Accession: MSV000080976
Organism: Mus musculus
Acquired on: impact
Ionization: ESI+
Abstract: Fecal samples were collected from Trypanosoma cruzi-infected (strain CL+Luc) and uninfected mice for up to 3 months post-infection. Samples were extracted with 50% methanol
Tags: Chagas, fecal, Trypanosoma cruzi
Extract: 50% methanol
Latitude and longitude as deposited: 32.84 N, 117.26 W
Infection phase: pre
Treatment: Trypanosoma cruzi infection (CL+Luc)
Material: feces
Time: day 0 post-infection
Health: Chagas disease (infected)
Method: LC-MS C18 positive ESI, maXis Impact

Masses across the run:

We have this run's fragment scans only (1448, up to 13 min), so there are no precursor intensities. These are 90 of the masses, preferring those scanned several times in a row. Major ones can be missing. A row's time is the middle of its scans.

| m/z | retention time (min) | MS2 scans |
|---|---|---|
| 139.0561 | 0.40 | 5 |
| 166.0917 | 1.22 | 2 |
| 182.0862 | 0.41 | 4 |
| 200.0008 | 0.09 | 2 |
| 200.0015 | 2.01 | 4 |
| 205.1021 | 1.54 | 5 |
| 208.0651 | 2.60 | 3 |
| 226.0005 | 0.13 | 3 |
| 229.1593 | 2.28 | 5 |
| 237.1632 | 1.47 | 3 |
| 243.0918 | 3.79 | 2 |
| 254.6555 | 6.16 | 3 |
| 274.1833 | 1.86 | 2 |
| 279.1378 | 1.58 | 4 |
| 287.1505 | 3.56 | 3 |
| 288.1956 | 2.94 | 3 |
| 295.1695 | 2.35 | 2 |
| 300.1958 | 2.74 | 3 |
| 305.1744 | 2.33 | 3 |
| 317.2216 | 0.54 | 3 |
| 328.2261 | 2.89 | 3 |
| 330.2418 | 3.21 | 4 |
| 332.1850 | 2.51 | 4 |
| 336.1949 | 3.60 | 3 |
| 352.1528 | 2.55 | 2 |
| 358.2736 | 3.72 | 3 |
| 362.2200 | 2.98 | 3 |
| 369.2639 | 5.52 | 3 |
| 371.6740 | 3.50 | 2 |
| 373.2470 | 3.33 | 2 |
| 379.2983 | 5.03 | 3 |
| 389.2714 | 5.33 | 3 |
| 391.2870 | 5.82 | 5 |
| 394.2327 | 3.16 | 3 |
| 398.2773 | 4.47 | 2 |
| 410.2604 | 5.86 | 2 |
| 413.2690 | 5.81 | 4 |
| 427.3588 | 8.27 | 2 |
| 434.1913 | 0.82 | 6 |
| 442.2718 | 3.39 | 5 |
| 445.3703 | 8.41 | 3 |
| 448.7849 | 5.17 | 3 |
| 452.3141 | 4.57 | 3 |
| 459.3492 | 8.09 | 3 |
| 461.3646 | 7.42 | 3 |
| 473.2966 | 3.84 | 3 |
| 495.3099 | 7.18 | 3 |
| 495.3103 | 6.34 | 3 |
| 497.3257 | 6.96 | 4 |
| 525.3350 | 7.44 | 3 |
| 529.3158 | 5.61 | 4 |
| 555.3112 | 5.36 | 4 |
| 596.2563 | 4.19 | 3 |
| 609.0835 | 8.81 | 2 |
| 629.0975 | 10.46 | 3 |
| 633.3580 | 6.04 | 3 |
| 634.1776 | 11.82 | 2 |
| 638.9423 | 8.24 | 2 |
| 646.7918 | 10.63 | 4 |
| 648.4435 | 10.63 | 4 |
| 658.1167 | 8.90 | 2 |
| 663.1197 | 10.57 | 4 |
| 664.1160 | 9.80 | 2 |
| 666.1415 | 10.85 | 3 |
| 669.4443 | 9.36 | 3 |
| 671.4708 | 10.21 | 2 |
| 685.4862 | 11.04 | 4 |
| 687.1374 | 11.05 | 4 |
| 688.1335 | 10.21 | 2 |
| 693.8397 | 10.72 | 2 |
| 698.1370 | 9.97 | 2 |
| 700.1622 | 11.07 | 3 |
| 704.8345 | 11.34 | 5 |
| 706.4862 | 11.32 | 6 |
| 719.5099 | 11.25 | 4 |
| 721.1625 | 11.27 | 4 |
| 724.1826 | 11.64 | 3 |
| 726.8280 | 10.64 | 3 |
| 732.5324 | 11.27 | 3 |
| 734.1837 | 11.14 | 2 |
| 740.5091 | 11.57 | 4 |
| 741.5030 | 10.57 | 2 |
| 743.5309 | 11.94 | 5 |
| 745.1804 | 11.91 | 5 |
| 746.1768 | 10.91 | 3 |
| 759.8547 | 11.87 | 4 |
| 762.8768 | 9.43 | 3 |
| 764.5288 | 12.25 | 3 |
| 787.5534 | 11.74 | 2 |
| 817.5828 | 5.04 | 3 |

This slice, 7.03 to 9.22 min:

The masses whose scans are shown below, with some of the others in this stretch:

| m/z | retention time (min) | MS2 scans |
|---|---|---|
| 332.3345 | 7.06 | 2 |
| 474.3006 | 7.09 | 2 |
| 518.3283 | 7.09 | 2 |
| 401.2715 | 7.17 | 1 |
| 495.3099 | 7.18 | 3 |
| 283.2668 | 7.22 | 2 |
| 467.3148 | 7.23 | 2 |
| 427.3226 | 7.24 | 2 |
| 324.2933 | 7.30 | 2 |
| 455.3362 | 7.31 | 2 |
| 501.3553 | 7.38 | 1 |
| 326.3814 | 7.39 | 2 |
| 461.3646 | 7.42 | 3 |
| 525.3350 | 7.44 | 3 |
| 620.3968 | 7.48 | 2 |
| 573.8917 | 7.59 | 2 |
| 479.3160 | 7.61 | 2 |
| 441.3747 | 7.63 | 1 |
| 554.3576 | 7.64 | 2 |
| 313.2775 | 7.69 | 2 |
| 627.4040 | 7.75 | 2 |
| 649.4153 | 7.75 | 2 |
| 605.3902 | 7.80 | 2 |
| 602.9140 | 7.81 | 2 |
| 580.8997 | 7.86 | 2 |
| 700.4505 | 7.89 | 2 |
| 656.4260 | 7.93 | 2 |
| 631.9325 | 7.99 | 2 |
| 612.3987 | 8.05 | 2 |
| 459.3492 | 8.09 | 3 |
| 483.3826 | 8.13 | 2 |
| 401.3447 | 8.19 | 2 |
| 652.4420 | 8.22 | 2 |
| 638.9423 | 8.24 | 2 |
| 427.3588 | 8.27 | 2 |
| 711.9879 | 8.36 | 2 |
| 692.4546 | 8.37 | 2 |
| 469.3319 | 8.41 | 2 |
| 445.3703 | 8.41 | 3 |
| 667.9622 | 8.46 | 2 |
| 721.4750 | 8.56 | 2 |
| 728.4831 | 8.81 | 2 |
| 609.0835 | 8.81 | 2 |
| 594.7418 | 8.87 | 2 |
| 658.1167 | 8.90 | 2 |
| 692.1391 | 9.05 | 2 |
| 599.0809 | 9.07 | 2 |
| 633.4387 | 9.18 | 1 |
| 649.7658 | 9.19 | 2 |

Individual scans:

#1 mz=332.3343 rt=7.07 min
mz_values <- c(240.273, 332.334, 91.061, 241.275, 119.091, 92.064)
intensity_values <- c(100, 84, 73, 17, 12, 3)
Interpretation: Composition C23H42N+; not identified further. A better scan would help confirm this. Much of the strong signal is not assigned to this ion.

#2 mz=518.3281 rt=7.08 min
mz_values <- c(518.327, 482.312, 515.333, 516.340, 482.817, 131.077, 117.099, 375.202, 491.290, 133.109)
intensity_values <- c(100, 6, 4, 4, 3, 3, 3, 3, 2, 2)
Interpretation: Tentative composition C26H49NO7P+. A better scan would help confirm this.

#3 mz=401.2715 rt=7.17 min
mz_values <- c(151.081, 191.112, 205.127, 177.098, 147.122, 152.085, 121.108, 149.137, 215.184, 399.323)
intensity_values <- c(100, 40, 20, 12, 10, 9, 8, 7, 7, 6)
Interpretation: Tentative composition C23H38NaO4+. Another ion of the same compound would help confirm this. Much of the strong signal is not assigned to this ion.

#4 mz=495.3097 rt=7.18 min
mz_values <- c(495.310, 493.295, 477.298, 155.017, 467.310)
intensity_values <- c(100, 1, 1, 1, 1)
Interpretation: Tentative composition C29H44NaO5+.

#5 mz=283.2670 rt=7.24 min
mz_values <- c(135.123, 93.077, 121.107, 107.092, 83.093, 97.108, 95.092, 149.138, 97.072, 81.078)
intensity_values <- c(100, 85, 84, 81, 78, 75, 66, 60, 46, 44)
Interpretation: Tentative composition C18H35O2+. A better scan would help confirm this. Much of the strong signal is not assigned to this ion.

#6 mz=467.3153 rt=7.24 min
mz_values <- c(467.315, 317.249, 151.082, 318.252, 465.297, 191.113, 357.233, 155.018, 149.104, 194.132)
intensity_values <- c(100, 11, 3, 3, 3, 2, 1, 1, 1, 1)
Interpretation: Tentative composition C28H44NaO4+. A better scan would help confirm this.

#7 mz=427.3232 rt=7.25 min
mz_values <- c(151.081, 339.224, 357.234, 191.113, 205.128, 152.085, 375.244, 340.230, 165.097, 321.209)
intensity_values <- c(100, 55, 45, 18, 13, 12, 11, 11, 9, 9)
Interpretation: Ion C28H43O3+, likely [M+H]+ of C28H42O3; structure open. Much of the strong signal is not assigned to this ion.

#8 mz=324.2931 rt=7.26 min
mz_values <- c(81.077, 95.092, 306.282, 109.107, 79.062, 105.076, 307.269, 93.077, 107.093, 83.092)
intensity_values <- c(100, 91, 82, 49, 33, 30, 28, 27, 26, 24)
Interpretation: Tentative composition C20H38NO2+. A better scan would help confirm this. Much of the strong signal is not assigned to this ion.

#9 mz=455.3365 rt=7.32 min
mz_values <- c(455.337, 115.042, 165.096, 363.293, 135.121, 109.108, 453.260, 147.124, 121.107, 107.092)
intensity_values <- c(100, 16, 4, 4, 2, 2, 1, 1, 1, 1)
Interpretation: Composition C24H48NaO6+; not identified further. A better scan would help confirm this.

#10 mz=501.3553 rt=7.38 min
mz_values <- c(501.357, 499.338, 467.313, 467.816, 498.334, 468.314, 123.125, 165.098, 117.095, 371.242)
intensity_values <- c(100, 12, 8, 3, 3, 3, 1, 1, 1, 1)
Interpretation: Ranked ion formulas (unconfirmed): C26H49N2O7+ 0.15.

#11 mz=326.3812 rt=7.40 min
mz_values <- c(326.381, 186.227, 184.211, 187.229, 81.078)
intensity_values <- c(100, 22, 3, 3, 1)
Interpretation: Tentative composition C22H48N+. A better scan would help confirm this.

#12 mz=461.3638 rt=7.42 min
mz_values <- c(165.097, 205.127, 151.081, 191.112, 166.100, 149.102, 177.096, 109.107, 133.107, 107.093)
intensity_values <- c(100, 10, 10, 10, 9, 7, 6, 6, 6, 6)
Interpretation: Composition C29H49O4+; not identified further. A better scan would help confirm this. Much of the strong signal is not assigned to this ion.

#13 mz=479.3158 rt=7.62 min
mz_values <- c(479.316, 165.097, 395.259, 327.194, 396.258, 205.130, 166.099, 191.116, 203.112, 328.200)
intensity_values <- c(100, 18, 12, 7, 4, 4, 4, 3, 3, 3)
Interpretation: Tentative composition C29H44NaO4+. A better scan would help confirm this.

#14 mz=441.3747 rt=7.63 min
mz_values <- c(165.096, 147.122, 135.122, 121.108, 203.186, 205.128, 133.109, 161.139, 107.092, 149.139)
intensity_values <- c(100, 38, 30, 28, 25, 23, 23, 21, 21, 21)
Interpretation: Tentative composition C30H49O2+. Much of the strong signal is not assigned to this ion.

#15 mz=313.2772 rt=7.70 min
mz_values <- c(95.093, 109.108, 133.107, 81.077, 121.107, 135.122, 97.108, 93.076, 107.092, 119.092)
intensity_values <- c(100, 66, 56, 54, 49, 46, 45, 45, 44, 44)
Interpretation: Tentative composition C19H37O3+. A better scan would help confirm this. Much of the strong signal is not assigned to this ion.

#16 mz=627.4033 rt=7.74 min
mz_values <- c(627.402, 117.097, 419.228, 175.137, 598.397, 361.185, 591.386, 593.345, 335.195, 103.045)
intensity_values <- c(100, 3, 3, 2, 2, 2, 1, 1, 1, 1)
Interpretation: Losses from the precursor: 2 H2O to 591.386.

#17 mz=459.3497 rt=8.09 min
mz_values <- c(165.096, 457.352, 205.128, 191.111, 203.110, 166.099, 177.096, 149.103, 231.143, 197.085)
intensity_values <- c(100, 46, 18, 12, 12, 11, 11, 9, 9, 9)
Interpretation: Composition C29H47O4+; not identified further. A better scan would help confirm this. Much of the strong signal is not assigned to this ion.

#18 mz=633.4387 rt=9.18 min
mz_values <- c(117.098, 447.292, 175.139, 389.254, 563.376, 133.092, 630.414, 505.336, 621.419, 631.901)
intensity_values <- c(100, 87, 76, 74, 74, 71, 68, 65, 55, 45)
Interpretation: Unknown.

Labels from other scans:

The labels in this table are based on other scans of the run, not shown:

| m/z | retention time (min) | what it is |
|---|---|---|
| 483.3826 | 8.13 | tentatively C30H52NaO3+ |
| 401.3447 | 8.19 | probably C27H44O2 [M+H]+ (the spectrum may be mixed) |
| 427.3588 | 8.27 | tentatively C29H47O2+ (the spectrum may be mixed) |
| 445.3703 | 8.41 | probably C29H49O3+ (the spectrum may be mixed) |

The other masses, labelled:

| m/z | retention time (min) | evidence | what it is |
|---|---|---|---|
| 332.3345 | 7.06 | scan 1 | probably C23H42N+ (the spectrum may be mixed) |
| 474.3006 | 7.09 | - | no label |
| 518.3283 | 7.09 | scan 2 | tentatively C26H49NO7P+ |
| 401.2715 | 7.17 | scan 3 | tentatively C23H38NaO4+ (the spectrum may be mixed) |
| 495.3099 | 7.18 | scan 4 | tentatively C29H44NaO5+ |
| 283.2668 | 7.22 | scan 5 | tentatively C18H35O2+ (the spectrum may be mixed) |
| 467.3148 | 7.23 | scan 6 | tentatively C28H44NaO4+ |
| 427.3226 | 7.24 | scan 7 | probably C28H42O3 [M+H]+ (the spectrum may be mixed) |
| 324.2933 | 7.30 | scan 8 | tentatively C20H38NO2+ (the spectrum may be mixed) |
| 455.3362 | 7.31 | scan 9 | probably C24H48NaO6+ |
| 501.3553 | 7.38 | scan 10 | no label |
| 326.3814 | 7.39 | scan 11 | tentatively C22H48N+ |
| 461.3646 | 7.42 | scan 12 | probably C29H49O4+ (the spectrum may be mixed) |
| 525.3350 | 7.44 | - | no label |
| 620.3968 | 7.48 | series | probably a PEG-type polymer or detergent, one of a series with steps of C2H4O |
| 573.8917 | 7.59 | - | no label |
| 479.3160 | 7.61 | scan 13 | tentatively C29H44NaO4+ |
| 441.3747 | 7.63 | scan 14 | tentatively C30H49O2+ (the spectrum may be mixed) |
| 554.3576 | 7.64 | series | probably a PEG-type polymer or detergent, one of a series with steps of C2H4O |
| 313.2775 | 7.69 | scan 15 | tentatively C19H37O3+ (the spectrum may be mixed) |
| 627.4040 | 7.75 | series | probably a PEG-type polymer or detergent, one of a series with steps of C2H4O |
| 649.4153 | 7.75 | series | probably a PEG-type polymer or detergent, one of a series with steps of C2H4O |
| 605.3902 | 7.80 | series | probably a PEG-type polymer or detergent, one of a series with steps of C2H4O |
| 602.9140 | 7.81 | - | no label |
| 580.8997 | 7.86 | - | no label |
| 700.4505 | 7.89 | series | probably a PEG-type polymer or detergent, one of a series with steps of C2H4O |
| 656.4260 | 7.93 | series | probably a PEG-type polymer or detergent, one of a series with steps of C2H4O |
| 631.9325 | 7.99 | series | probably a PEG-type polymer or detergent, one of a series with steps of C2H4O |
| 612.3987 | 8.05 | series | probably a PEG-type polymer or detergent, one of a series with steps of C2H4O |
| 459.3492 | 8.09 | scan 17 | probably C29H47O4+ (the spectrum may be mixed) |
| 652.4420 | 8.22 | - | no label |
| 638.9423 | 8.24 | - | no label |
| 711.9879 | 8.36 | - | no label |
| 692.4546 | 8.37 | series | probably a PEG-type polymer or detergent, one of a series with steps of C2H4O |
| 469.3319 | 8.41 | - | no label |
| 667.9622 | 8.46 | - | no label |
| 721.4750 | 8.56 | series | probably a PEG-type polymer or detergent, one of a series with steps of C2H4O |
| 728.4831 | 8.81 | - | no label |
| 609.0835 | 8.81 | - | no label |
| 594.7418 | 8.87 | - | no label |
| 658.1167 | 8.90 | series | probably a PEG-type polymer or detergent, one of a series with steps of C2H4O |
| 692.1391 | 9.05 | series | probably a PEG-type polymer or detergent, one of a series with steps of C2H4O |
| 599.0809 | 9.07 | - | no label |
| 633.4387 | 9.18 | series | probably a PEG-type polymer or detergent, one of a series with steps of C2H4O |
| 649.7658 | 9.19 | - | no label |